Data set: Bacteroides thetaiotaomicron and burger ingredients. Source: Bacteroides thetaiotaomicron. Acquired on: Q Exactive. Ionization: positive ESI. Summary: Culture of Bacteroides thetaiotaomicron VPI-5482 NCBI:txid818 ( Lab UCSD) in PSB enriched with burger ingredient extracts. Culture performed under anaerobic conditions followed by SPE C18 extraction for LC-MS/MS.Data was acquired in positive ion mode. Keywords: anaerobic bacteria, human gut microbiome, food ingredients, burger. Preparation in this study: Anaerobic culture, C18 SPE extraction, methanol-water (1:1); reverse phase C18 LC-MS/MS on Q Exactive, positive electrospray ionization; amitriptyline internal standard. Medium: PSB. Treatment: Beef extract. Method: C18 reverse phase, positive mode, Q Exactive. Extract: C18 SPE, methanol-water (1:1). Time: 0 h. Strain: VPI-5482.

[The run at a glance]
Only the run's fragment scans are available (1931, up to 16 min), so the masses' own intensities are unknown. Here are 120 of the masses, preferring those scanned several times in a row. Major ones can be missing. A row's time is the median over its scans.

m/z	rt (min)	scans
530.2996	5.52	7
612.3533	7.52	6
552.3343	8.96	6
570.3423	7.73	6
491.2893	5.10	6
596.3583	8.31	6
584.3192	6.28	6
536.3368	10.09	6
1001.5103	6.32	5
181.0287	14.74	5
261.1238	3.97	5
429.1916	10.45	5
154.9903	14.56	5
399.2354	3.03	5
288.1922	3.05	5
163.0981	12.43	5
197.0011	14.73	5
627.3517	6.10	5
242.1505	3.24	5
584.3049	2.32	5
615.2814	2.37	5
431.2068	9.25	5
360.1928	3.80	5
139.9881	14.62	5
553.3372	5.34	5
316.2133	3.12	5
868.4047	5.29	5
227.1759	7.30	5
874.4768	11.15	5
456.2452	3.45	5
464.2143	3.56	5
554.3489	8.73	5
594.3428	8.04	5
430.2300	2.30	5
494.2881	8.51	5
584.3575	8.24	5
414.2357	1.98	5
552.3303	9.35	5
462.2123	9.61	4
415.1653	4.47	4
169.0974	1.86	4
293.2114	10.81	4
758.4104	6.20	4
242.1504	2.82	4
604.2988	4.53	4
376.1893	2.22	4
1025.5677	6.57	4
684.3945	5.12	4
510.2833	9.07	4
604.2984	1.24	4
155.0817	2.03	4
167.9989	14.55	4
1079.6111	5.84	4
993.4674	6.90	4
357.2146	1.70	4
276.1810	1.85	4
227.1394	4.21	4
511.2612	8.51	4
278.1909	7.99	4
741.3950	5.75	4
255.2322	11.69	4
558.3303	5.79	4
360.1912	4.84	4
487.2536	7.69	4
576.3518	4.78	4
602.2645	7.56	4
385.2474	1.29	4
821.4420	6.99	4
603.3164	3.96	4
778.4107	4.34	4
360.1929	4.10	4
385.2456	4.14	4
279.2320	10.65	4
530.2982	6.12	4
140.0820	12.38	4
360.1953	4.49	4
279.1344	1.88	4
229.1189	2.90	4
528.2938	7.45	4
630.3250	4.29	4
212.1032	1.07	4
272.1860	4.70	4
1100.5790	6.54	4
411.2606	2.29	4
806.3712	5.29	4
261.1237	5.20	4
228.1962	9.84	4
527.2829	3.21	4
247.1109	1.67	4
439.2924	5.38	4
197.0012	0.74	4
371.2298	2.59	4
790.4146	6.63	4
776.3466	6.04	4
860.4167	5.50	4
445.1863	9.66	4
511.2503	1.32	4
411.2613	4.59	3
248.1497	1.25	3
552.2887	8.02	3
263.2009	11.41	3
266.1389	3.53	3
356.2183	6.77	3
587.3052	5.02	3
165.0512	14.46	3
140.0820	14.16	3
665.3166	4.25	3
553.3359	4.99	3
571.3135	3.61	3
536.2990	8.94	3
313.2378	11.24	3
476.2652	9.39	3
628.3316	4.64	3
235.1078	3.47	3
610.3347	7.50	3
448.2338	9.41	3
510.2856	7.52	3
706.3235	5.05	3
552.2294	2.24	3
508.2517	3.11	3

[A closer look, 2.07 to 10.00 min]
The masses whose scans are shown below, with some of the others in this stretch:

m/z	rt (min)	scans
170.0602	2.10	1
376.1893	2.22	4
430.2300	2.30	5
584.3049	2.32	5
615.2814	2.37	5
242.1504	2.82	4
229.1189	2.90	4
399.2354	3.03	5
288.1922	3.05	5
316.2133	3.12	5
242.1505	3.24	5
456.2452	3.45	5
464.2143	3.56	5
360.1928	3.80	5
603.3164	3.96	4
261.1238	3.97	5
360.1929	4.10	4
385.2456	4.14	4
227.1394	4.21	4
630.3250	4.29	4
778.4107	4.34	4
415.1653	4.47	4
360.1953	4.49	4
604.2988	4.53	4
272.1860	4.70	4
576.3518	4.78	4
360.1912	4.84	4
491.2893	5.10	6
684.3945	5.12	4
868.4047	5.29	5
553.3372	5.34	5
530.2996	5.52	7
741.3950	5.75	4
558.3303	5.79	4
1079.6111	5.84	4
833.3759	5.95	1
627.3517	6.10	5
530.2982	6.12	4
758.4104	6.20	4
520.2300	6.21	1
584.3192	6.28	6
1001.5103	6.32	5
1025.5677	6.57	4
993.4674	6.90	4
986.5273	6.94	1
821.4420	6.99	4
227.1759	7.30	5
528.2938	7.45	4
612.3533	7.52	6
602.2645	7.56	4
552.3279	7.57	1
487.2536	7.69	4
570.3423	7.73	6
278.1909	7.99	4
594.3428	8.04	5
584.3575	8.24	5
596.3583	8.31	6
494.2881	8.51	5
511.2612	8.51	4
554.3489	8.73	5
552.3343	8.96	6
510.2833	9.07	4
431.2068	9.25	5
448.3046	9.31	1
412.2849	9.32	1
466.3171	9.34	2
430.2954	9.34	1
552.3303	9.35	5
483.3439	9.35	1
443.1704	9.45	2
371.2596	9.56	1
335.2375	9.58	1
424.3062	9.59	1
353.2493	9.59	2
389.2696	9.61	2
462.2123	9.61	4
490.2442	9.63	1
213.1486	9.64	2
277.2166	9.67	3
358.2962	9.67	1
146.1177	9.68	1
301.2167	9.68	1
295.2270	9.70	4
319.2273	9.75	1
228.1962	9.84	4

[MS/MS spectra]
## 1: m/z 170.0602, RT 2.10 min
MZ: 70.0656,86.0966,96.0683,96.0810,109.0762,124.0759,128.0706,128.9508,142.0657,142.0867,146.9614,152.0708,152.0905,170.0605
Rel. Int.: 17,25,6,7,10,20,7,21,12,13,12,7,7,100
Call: Ion formula C11H8NO+; adduct and structure open. This scan alone may not settle the call.

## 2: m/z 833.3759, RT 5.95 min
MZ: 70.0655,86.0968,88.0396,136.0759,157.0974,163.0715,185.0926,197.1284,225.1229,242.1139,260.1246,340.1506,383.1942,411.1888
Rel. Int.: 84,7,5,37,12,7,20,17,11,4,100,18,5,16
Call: Fragments with one fitting formula: 157.0974 C7H13N2O2+, 136.0759 C8H10NO+, 86.0968 C5H12N+, 70.0655 C4H8N+.

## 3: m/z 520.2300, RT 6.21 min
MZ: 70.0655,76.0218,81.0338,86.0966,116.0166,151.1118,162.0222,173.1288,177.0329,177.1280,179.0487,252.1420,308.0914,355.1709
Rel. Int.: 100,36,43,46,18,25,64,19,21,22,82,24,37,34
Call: Tentative composition C22H38N3O9S+. Estimated probability 0.58.
Ranked candidates for C22H37N3O9S [M+H]+:
CCCCCC(O)C(O)C=CC(CC=O)SCC(NC(=O)CCC(N)C(=O)O)C(=O)NCC(=O)O (in silico) (0.08)
CCCCCC(O)C=CC(O)C(CC=O)SCC(NC(=O)CCC(N)C(=O)O)C(=O)NCC(=O)O (in silico) (0.03)
not listed (0.89)
Fragment ions:
355.1709: C13H27N2O9+ (loss of C9H11NS)
308.0914: C10H18N3O6S+
252.1420: C14H22NOS+
177.1280: C12H17O+
173.1288: C8H17N2O2+
162.0222: C5H8NO3S+
151.1118: C10H15O+
116.0166: C4H6NOS+
86.0966: C5H12N+
81.0338: C5H5O+
76.0218: C2H6NS+
70.0655: C4H8N+

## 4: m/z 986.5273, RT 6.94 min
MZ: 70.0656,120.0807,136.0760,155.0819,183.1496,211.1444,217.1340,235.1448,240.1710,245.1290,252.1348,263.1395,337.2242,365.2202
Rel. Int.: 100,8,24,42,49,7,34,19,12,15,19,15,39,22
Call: Fragments with one fitting formula: 155.0819 C7H11N2O2+, 136.0760 C8H10NO+, 120.0807 C8H10N+, 70.0656 C4H8N+.

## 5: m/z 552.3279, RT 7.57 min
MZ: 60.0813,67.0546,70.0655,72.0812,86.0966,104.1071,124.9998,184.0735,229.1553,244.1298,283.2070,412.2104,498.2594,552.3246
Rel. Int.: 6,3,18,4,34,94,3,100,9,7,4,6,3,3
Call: Tentatively the lipid LPC 18:2;O2 (C26H50NO9P, [M+H]+). Estimated probability 0.88.
Fragment ions:
552.3246: C26H51NO9P+ (precursor)
412.2104: C17H35NO8P+ (loss of C9H16O)
283.2070: C20H27O+
184.0735: C5H15NO4P+
104.1071: C5H14NO+
86.0966: C5H12N+
70.0655: C4H8N+
60.0813: C3H10N+

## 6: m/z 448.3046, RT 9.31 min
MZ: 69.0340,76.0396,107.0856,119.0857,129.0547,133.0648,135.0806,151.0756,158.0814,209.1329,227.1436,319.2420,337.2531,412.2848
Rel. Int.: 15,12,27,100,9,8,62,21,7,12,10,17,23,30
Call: Tentatively glycocholic acid, CC(CCC(=O)NCC(=O)O)C1CCC2C3C(O)CC4CC(O)CCC4(C)C3CC(O)C12C (C26H43NO6, [M+H-H2O]+). Estimated probability 0.65. Class: Steroids and steroid derivatives.
Ranked candidates for C26H43NO6 [M+H-H2O]+:
glycocholic acid, CC(CCC(=O)NCC(=O)O)C1CCC2C3C(O)CC4CC(O)CCC4(C)C3CC(O)C12C (0.65)
CC(CCC(=O)NCC(=O)O)C1CCC2C3(O)CCC4CC(O)CCC4(C)C3CC(O)C12C (0.07)
not listed (0.28)
Fragment ions:
412.2848: C26H38NO3+ (loss of 2 H2O)
337.2531: C24H33O+
319.2420: C24H31+
227.1436: C16H19O+
209.1329: C16H17+
158.0814: C7H12NO3+
151.0756: C9H11O2+
135.0806: C9H11O+
133.0648: C9H9O+
129.0547: C6H9O3+
119.0857: C9H11+
107.0856: C8H11+
76.0396: C2H6NO2+
69.0340: C4H5O+

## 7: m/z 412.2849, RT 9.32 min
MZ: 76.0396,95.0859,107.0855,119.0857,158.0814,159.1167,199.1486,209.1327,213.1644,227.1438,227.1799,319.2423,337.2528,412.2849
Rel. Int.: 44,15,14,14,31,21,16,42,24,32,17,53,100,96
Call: Ion formula C26H38NO3+; adduct and structure open. Estimated probability 0.99. Class: Steroids and steroid derivatives.
Fragment ions:
412.2849: C26H38NO3+ (precursor)
337.2528: C24H33O+ (loss of C2H5NO2)
319.2423: C24H31+ (loss of C2H7NO3)
227.1799: C17H23+ (loss of C9H15NO3)
227.1438: C16H19O+ (loss of C10H19NO2)
213.1644: C16H21+ (loss of C10H17NO3)
209.1327: C16H17+
199.1486: C15H19+
159.1167: C12H15+
158.0814: C7H12NO3+
119.0857: C9H11+
107.0855: C8H11+
95.0859: C7H11+
76.0396: C2H6NO2+

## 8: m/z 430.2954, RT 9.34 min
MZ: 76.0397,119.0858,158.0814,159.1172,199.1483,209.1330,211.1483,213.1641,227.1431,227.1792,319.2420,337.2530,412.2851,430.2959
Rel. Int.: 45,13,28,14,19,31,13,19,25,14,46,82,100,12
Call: Appears at about the same time as scan 6, and the two masses fit one molecule, C26H43NO6, as [M+H-H2O]+ there and [M+H-2H2O]+ here. The ion is then C26H40NO4+.
Fragment ions:
430.2959: C26H40NO4+ (precursor)
412.2851: C26H38NO3+ (loss of H2O)
337.2530: C24H33O+ (loss of C2H7NO3)
319.2420: C24H31+
227.1792: C17H23+
227.1431: C16H19O+
213.1641: C16H21+
211.1483: C16H19+
209.1330: C16H17+
199.1483: C15H19+
159.1172: C12H15+
158.0814: C7H12NO3+
119.0858: C9H11+
76.0397: C2H6NO2+

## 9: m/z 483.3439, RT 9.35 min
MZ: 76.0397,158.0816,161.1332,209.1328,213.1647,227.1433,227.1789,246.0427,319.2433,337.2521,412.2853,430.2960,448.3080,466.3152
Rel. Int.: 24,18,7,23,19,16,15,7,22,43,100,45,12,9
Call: Formula C26H43NO6, ion [M+NH4]+. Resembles glycocholic acid (CC(CCC(=O)NCC(=O)O)C1CCC2C3C(O)CC4CC(O)CCC4(C)C3CC(O)C12C) but not peak for peak; possibly an isomer.
Fragment ions:
412.2853: C26H38NO3+
337.2521: C24H33O+
319.2433: C24H31+
227.1433: C16H19O+
213.1647: C16H21+
209.1328: C16H17+
158.0816: C7H12NO3+
76.0397: C2H6NO2+

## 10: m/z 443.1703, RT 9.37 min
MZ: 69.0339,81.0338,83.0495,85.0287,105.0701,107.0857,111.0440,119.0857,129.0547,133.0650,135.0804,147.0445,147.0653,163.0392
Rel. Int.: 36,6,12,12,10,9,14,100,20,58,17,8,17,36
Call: Ion C24H27O8+; neutral C24H26O8, RDBE 12; structure open.
Fragment ions:
163.0392: C9H7O3+
147.0653: C6H11O4+
147.0445: C9H7O2+
135.0804: C9H11O+
133.0650: C9H9O+
129.0547: C6H9O3+
119.0857: C9H11+
111.0440: C6H7O2+
107.0857: C8H11+
105.0701: C8H9+
85.0287: C4H5O2+
83.0495: C5H7O+
81.0338: C5H5O+
69.0339: C4H5O+

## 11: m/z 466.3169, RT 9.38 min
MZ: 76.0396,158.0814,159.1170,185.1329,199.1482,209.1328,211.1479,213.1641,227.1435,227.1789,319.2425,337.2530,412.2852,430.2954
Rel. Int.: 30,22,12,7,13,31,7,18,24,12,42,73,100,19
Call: Comes out with scan 9, and together they fit one molecule, C26H43NO6, as [M+NH4]+ there and [M+H]+ here. Putatively glycocholic acid (C26H43NO6, [M+H]+): CC(CCC(=O)NCC(=O)O)C1CCC2C3C(O)CC4CC(O)CCC4(C)C3CC(O)C12C.
Fragment ions:
430.2954: C26H40NO4+ (loss of 2 H2O)
412.2852: C26H38NO3+ (loss of 3 H2O)
337.2530: C24H33O+
319.2425: C24H31+
227.1789: C17H23+
227.1435: C16H19O+
213.1641: C16H21+
211.1479: C16H19+
209.1328: C16H17+
199.1482: C15H19+
185.1329: C14H17+
159.1170: C12H15+
158.0814: C7H12NO3+
76.0396: C2H6NO2+

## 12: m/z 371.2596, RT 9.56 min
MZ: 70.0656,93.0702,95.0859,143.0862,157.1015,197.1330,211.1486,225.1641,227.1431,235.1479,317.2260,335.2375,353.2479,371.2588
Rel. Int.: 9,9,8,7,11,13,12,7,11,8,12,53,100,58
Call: Level 3: related to the [M+H-H2O]+ ion of 12-Ketolithocholic acid, CC(CCC(=O)O)C1CCC2C3CCC4CC(O)CCC4(C)C3CC(=O)C12C, with -H2 (-2.0157 Da). That gives C24H35O3+. The link is tentative.
Fragment ions:
371.2588: C24H35O3+ (precursor)
353.2479: C24H33O2+ (loss of H2O)
335.2375: C24H31O+ (loss of 2 H2O)
317.2260: C24H29+ (loss of 3 H2O)
227.1431: C16H19O+ (loss of C8H16O2)
225.1641: C17H21+ (loss of C7H14O3)
211.1486: C16H19+ (loss of C8H16O3)
197.1330: C15H17+ (loss of C9H18O3)
157.1015: C12H13+
143.0862: C11H11+
95.0859: C7H11+
93.0702: C7H9+

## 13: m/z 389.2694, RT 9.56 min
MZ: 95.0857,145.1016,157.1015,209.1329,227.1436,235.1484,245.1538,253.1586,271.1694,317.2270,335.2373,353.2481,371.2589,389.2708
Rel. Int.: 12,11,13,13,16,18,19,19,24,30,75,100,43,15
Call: Ion formula C24H37O4+; adduct and structure open. Estimated probability 1.00.
Fragment ions:
389.2708: C24H37O4+ (precursor)
371.2589: C24H35O3+ (loss of H2O)
353.2481: C24H33O2+ (loss of 2 H2O)
335.2373: C24H31O+ (loss of 3 H2O)
317.2270: C24H29+
271.1694: C18H23O2+ (loss of C6H14O2)
245.1538: C16H21O2+ (loss of C8H16O2)
227.1436: C16H19O+ (loss of C8H18O3)
209.1329: C16H17+
157.1015: C12H13+
145.1016: C11H13+
95.0857: C7H11+

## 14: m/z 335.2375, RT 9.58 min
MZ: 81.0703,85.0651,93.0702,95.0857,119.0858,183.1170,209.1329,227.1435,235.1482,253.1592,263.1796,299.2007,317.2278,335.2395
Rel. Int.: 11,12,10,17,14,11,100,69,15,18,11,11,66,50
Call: Tentative composition C24H31O+. Estimated probability 0.85.
Fragment ions:
335.2395: C24H31O+ (precursor)
317.2278: C24H29+ (loss of H2O)
263.1796: C20H23+ (loss of C4H8O)
253.1592: C18H21O+ (loss of C6H10)
235.1482: C18H19+ (loss of C6H12O)
227.1435: C16H19O+ (loss of C8H12)
209.1329: C16H17+ (loss of C8H14O)
183.1170: C14H15+ (loss of C10H16O)
119.0858: C9H11+
95.0857: C7H11+
93.0702: C7H9+
85.0651: C5H9O+
81.0703: C6H9+

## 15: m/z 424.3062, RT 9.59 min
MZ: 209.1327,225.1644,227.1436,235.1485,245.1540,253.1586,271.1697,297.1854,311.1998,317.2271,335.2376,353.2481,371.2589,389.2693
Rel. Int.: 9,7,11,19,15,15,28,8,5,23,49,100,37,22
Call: Tentatively 7-Ketodeoxycholic acid, CC(CCC(=O)O)C1CCC2C3C(=O)CC4CC(O)CCC4(C)C3CC(O)C12C (C24H38O5, [M+NH4]+). Estimated probability 0.66.
Ranked candidates for C24H38O5 [M+NH4]+:
7-Ketodeoxycholic acid, CC(CCC(=O)O)C1CCC2C3C(=O)CC4CC(O)CCC4(C)C3CC(O)C12C (0.66)
not listed (0.34)
Fragment ions:
389.2693: C24H37O4+ (loss of H2O + NH3)
371.2589: C24H35O3+ (loss of 2 H2O + NH3)
353.2481: C24H33O2+
335.2376: C24H31O+
311.1998: C21H27O2+
227.1436: C16H19O+
225.1644: C17H21+
209.1327: C16H17+

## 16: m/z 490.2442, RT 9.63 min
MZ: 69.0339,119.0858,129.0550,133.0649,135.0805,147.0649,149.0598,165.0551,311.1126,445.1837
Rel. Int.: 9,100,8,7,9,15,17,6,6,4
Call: The ion is best explained as C26H36NO8+.
Fragment ions:
311.1126: C15H19O7+ (loss of C11H17NO)
165.0551: C9H9O3+
149.0598: C9H9O2+
147.0649: C6H11O4+
135.0805: C9H11O+
133.0649: C9H9O+
129.0550: C6H9O3+
119.0858: C9H11+
69.0339: C4H5O+

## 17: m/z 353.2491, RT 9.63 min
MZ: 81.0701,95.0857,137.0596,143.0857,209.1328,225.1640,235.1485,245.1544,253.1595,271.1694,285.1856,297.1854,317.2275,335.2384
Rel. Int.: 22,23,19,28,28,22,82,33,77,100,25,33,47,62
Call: Ion formula C24H33O2+; adduct and structure open. Estimated probability 0.99.
Fragment ions:
335.2384: C24H31O+ (loss of H2O)
317.2275: C24H29+ (loss of 2 H2O)
297.1854: C20H25O2+ (loss of C4H8)
285.1856: C19H25O2+ (loss of C5H8)
271.1694: C18H23O2+ (loss of C6H10)
253.1595: C18H21O+ (loss of C6H12O)
245.1544: C16H21O2+ (loss of C8H12)
235.1485: C18H19+ (loss of C6H14O2)
225.1640: C17H21+ (loss of C7H12O2)
209.1328: C16H17+ (loss of C8H16O2)
143.0857: C11H11+
137.0596: C8H9O2+
95.0857: C7H11+
81.0701: C6H9+

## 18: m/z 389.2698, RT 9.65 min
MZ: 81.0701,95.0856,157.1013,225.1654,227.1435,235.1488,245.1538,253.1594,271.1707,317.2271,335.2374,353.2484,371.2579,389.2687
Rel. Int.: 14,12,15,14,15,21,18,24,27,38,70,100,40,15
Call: Appears at about the same time as scan 15, and together they fit one molecule, C24H38O5, as [M+NH4]+ there and [M+H-H2O]+ here. That would make the ion C24H37O4+.
Fragment ions:
389.2687: C24H37O4+ (precursor)
371.2579: C24H35O3+ (loss of H2O)
353.2484: C24H33O2+ (loss of 2 H2O)
335.2374: C24H31O+ (loss of 3 H2O)
317.2271: C24H29+
271.1707: C18H23O2+ (loss of C6H14O2)
245.1538: C16H21O2+ (loss of C8H16O2)
227.1435: C16H19O+ (loss of C8H18O3)
157.1013: C12H13+
95.0856: C7H11+
81.0701: C6H9+

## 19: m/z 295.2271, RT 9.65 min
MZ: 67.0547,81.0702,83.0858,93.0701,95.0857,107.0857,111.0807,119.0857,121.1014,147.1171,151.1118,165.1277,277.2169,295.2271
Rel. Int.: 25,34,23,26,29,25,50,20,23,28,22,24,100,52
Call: Ion formula C18H31O3+; adduct and structure open. Estimated probability 1.00.
Fragment ions:
295.2271: C18H31O3+ (precursor)
277.2169: C18H29O2+ (loss of H2O)
165.1277: C11H17O+ (loss of C7H14O2)
151.1118: C10H15O+ (loss of C8H16O2)
147.1171: C11H15+ (loss of C7H16O3)
121.1014: C9H13+ (loss of C9H18O3)
119.0857: C9H11+ (loss of C9H20O3)
111.0807: C7H11O+ (loss of C11H20O2)
107.0857: C8H11+ (loss of C10H20O3)
95.0857: C7H11+
93.0701: C7H9+
83.0858: C6H11+
81.0702: C6H9+
67.0547: C5H7+

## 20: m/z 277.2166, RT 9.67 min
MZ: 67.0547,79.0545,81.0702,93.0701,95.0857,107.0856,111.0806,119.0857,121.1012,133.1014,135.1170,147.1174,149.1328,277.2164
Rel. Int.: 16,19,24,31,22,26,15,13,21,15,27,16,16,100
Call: Ion formula C18H29O2+; adduct and structure open. Estimated probability 1.00.
Fragment ions:
277.2164: C18H29O2+ (precursor)
149.1328: C11H17+ (loss of C7H12O2)
147.1174: C11H15+ (loss of C7H14O2)
135.1170: C10H15+ (loss of C8H14O2)
133.1014: C10H13+ (loss of C8H16O2)
121.1012: C9H13+ (loss of C9H16O2)
119.0857: C9H11+ (loss of C9H18O2)
111.0806: C7H11O+ (loss of C11H18O)
107.0856: C8H11+ (loss of C10H18O2)
95.0857: C7H11+ (loss of C11H18O2)
93.0701: C7H9+ (loss of C11H20O2)
81.0702: C6H9+ (loss of C12H20O2)
79.0545: C6H7+ (loss of C12H22O2)
67.0547: C5H7+

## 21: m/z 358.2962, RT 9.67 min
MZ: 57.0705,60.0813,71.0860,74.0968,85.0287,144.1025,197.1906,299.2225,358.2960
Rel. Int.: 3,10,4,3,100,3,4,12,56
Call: CAR 13:0, C20H39NO4, [M+H]+; acylcarnitine by its class-specific fragments.
Fragment ions:
358.2960: C20H40NO4+ (precursor)
299.2225: C17H31O4+ (loss of C3H9N)
197.1906: C13H25O+ (loss of C7H15NO3)
85.0287: C4H5O2+
60.0813: C3H10N+

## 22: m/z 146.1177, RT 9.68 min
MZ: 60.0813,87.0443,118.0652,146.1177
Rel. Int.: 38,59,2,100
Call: Ion formula C7H16NO2+; adduct and structure open. Estimated probability 1.00.
Fragment ions:
146.1177: C7H16NO2+ (precursor)
87.0443: C4H7O2+ (loss of C3H9N)
60.0813: C3H10N+ (loss of C4H6O2)

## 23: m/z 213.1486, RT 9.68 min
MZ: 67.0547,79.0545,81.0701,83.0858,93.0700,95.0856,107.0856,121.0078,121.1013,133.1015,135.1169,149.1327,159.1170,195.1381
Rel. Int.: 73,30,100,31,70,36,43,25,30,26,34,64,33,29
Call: Ion formula C12H21O3+; adduct and structure open. Estimated probability 1.00.
Fragment ions:
195.1381: C12H19O2+ (loss of H2O)
159.1170: C12H15+ (loss of 3 H2O)
149.1327: C11H17+ (loss of CH2O2 + H2O)
135.1169: C10H15+ (loss of C2H6O3)
133.1015: C10H13+
121.1013: C9H13+ (loss of C3H8O3)
107.0856: C8H11+ (loss of C4H10O3)
95.0856: C7H11+ (loss of C5H10O3)
93.0700: C7H9+ (loss of C5H12O3)
83.0858: C6H11+ (loss of C6H10O3)
81.0701: C6H9+ (loss of C6H12O3)
79.0545: C6H7+ (loss of C6H14O3)
67.0547: C5H7+ (loss of C7H14O3)

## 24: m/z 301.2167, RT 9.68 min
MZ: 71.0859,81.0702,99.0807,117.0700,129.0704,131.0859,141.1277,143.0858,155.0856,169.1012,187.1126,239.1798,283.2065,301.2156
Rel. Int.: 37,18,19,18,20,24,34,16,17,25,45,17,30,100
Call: Ion formula C20H29O2+; adduct and structure open. Estimated probability 0.99.
Fragment ions:
301.2156: C20H29O2+ (precursor)
283.2065: C20H27O+ (loss of H2O)
239.1798: C18H23+ (loss of C2H6O2)
187.1126: C13H15O+ (loss of C7H14O)
169.1012: C13H13+ (loss of C7H16O2)
155.0856: C12H11+ (loss of C8H18O2)
143.0858: C11H11+ (loss of C9H18O2)
141.1277: C9H17O+ (loss of C11H12O)
131.0859: C10H11+ (loss of C10H18O2)
129.0704: C10H9+ (loss of C10H20O2)
117.0700: C9H9+ (loss of C11H20O2)
99.0807: C6H11O+
81.0702: C6H9+
71.0859: C5H11+

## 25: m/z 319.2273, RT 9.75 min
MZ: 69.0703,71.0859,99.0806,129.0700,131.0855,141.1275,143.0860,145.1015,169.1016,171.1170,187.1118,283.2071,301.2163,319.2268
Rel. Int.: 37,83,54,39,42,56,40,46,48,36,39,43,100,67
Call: Ion formula C20H31O3+; adduct and structure open. Estimated probability 1.00.
Fragment ions:
319.2268: C20H31O3+ (precursor)
301.2163: C20H29O2+ (loss of H2O)
283.2071: C20H27O+ (loss of 2 H2O)
187.1118: C13H15O+ (loss of C7H16O2)
171.1170: C13H15+ (loss of C7H16O3)
169.1016: C13H13+
145.1015: C11H13+ (loss of C9H18O3)
143.0860: C11H11+ (loss of C9H20O3)
141.1275: C9H17O+ (loss of C11H14O2)
131.0855: C10H11+ (loss of C10H20O3)
129.0700: C10H9+ (loss of C10H22O3)
99.0806: C6H11O+
71.0859: C5H11+
69.0703: C5H9+

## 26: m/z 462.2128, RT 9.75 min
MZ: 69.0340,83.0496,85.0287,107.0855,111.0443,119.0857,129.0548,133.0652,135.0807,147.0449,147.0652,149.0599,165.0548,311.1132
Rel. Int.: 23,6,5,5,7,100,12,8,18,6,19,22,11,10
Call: Likely formula C24H28O8 ([M+NH4]+, ion C24H32NO8+). Estimated probability 0.99.
Fragment ions:
311.1132: C15H19O7+ (loss of C9H13NO)
165.0548: C9H9O3+
149.0599: C9H9O2+
147.0652: C6H11O4+
147.0449: C9H7O2+
135.0807: C9H11O+
133.0652: C9H9O+
129.0548: C6H9O3+
119.0857: C9H11+
111.0443: C6H7O2+
107.0855: C8H11+
85.0287: C4H5O2+
83.0496: C5H7O+
69.0340: C4H5O+

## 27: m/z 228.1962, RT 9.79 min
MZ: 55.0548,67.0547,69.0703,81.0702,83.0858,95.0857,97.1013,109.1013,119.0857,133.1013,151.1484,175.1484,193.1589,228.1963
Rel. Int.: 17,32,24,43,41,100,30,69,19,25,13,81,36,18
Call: Ion formula C13H26NO2+; adduct and structure open. Estimated probability 1.00. Class: Fatty Acyls.
Fragment ions:
228.1963: C13H26NO2+ (precursor)
193.1589: C13H21O+ (loss of H2O + NH3)
175.1484: C13H19+ (loss of 2 H2O + NH3)
151.1484: C11H19+ (loss of C2H7NO2)
133.1013: C10H13+
119.0857: C9H11+
109.1013: C8H13+ (loss of C5H13NO2)
97.1013: C7H13+ (loss of C6H13NO2)
95.0857: C7H11+ (loss of C6H15NO2)
83.0858: C6H11+ (loss of C7H15NO2)
81.0702: C6H9+ (loss of C7H17NO2)
69.0703: C5H9+ (loss of C8H17NO2)
67.0547: C5H7+ (loss of C8H19NO2)
55.0548: C4H7+ (loss of C9H19NO2)

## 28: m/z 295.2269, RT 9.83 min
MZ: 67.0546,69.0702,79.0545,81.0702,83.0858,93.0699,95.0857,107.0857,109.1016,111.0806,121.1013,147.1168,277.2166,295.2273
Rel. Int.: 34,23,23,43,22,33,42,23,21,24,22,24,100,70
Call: Ion formula C18H31O3+; adduct and structure open. Estimated probability 1.00.
Fragment ions:
295.2273: C18H31O3+ (precursor)
277.2166: C18H29O2+ (loss of H2O)
147.1168: C11H15+ (loss of C7H16O3)
121.1013: C9H13+ (loss of C9H18O3)
111.0806: C7H11O+ (loss of C11H20O2)
109.1016: C8H13+ (loss of C10H18O3)
107.0857: C8H11+ (loss of C10H20O3)
95.0857: C7H11+
93.0699: C7H9+
83.0858: C6H11+
81.0702: C6H9+
79.0545: C6H7+
69.0702: C5H9+
67.0546: C5H7+

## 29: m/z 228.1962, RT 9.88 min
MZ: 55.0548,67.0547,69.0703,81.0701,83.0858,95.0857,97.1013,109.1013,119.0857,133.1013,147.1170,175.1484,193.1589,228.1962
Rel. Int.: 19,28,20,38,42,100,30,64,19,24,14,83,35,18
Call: Ion formula C13H26NO2+; adduct and structure open. Estimated probability 1.00.
Fragment ions:
228.1962: C13H26NO2+ (precursor)
193.1589: C13H21O+ (loss of H2O + NH3)
175.1484: C13H19+ (loss of 2 H2O + NH3)
147.1170: C11H15+
133.1013: C10H13+
119.0857: C9H11+
109.1013: C8H13+ (loss of C5H13NO2)
97.1013: C7H13+ (loss of C6H13NO2)
95.0857: C7H11+ (loss of C6H15NO2)
83.0858: C6H11+ (loss of C7H15NO2)
81.0701: C6H9+ (loss of C7H17NO2)
69.0703: C5H9+ (loss of C8H17NO2)
67.0547: C5H7+ (loss of C8H19NO2)
55.0548: C4H7+ (loss of C9H19NO2)

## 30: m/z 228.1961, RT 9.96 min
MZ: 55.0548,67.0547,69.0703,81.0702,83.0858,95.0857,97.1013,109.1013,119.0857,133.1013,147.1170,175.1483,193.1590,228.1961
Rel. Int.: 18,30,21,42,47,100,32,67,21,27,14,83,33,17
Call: Ion formula C13H26NO2+; adduct and structure open. Estimated probability 1.00.
Fragment ions:
228.1961: C13H26NO2+ (precursor)
193.1590: C13H21O+ (loss of H2O + NH3)
175.1483: C13H19+ (loss of 2 H2O + NH3)
147.1170: C11H15+
133.1013: C10H13+
119.0857: C9H11+
109.1013: C8H13+ (loss of C5H13NO2)
97.1013: C7H13+ (loss of C6H13NO2)
95.0857: C7H11+ (loss of C6H15NO2)
83.0858: C6H11+ (loss of C7H15NO2)
81.0702: C6H9+ (loss of C7H17NO2)
69.0703: C5H9+ (loss of C8H17NO2)
67.0547: C5H7+ (loss of C8H19NO2)
55.0548: C4H7+ (loss of C9H19NO2)

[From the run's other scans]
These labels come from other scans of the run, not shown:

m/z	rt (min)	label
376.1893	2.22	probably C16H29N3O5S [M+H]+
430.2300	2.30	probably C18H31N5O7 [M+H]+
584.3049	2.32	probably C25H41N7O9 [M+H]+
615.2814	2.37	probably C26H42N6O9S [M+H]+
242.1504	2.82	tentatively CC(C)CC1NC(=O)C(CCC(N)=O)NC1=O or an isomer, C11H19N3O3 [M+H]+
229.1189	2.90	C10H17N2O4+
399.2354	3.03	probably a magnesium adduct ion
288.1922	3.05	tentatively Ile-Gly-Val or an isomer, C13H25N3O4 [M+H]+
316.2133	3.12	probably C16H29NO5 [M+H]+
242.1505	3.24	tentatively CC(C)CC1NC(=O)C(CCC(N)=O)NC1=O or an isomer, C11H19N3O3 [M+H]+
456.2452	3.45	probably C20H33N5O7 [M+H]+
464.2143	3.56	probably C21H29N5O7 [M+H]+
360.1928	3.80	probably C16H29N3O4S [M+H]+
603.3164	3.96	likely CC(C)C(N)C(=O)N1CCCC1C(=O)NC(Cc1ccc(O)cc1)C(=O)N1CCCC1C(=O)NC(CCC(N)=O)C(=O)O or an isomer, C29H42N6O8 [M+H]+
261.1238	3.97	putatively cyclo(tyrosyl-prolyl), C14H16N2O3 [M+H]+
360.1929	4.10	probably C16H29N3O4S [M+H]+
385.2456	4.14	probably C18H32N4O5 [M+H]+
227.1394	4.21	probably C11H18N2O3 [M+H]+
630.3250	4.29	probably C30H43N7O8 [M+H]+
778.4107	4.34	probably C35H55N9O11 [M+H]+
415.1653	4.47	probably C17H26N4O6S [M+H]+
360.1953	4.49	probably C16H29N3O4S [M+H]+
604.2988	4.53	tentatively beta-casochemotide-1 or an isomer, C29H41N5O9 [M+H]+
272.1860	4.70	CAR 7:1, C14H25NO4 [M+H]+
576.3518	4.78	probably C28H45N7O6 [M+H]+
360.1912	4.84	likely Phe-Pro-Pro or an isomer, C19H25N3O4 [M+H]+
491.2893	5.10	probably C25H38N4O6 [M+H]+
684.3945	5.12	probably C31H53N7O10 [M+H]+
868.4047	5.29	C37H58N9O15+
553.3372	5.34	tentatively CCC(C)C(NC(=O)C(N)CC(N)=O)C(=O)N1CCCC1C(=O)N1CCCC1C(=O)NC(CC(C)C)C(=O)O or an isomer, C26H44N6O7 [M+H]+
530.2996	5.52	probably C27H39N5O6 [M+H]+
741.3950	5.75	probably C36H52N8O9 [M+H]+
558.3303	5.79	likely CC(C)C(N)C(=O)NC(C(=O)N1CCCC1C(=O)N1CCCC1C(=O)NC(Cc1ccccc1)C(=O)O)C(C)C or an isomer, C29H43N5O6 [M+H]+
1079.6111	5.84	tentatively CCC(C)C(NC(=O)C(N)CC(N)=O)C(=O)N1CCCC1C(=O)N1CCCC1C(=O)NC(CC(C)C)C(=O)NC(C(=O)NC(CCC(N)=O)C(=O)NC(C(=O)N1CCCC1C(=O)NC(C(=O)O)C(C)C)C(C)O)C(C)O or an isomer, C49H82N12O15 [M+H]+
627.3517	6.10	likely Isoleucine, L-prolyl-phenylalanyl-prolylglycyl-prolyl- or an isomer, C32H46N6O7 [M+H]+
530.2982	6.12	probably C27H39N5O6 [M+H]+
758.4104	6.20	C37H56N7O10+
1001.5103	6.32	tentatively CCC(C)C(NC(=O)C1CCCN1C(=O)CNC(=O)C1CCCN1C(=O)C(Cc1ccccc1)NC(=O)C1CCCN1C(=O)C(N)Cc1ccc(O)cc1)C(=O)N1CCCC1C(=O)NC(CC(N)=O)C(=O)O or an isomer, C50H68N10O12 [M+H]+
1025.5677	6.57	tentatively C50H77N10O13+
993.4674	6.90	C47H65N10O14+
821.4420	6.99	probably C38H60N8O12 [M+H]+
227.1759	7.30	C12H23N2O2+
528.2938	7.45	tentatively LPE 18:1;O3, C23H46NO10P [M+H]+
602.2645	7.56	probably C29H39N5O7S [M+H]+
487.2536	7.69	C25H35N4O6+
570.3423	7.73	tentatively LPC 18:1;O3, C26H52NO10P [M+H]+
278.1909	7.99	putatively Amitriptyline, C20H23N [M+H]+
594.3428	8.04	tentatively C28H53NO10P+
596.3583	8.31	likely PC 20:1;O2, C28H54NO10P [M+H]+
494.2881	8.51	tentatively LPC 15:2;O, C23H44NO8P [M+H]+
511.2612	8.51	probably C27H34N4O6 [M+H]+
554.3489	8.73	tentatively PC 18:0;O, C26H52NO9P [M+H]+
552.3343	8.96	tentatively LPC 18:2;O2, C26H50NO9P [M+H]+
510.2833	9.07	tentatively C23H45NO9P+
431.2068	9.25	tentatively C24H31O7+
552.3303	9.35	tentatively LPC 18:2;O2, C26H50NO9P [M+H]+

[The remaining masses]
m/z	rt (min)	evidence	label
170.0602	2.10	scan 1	probably C11H8NO+
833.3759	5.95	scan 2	unlabelled
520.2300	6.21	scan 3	tentatively C22H38N3O9S+
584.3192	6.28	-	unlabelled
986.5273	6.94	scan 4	unlabelled
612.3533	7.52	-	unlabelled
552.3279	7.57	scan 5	tentatively LPC 18:2;O2, C26H50NO9P [M+H]+
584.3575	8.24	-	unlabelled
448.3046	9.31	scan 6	tentatively glycocholic acid, C26H43NO6 [M+H-H2O]+
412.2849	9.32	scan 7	C26H38NO3+
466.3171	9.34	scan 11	putatively glycocholic acid, C26H43NO6 [M+H]+
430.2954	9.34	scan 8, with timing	probably [M+H-2H2O]+ of the molecule that gives 466.3171 (putatively glycocholic acid)
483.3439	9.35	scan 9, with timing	probably [M+NH4]+ of the molecule that gives 466.3171 (putatively glycocholic acid)
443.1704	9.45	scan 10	C24H27O8+
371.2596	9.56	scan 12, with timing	probably [M+H-2H2O]+ of the molecule that gives 424.3062 (tentatively 7-Ketodeoxycholic acid)
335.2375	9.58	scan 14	tentatively C24H31O+
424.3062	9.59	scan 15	tentatively 7-Ketodeoxycholic acid, C24H38O5 [M+NH4]+
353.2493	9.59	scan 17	C24H33O2+
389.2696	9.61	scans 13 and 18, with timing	probably [M+H-H2O]+ of the molecule that gives 424.3062 (tentatively 7-Ketodeoxycholic acid)
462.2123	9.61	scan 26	probably C24H28O8 [M+NH4]+
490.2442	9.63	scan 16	C26H36NO8+
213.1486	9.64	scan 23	C12H21O3+
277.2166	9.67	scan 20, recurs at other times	C18H29O2+ (perhaps background, or a peak's tail)
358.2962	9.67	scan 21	CAR 13:0, C20H39NO4 [M+H]+
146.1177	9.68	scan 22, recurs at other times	C7H16NO2+ (perhaps background, or a peak's tail)
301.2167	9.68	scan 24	C20H29O2+
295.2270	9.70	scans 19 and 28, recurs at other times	C18H31O3+ (perhaps background, or a peak's tail)
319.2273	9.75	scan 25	C20H31O3+
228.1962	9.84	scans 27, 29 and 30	C13H26NO2+

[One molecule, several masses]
- At 9.34 min, 3 masses probably come from one molecule, putatively glycocholic acid (C26H43NO6): 466.3171 [M+H]+, 483.3439 [M+NH4]+ and 430.2954 [M+H-2H2O]+.
- At 9.59 min, 3 masses probably come from one molecule, tentatively 7-Ketodeoxycholic acid (C24H38O5): 424.3062 [M+NH4]+, 389.2696 [M+H-H2O]+ and 371.2596 [M+H-2H2O]+.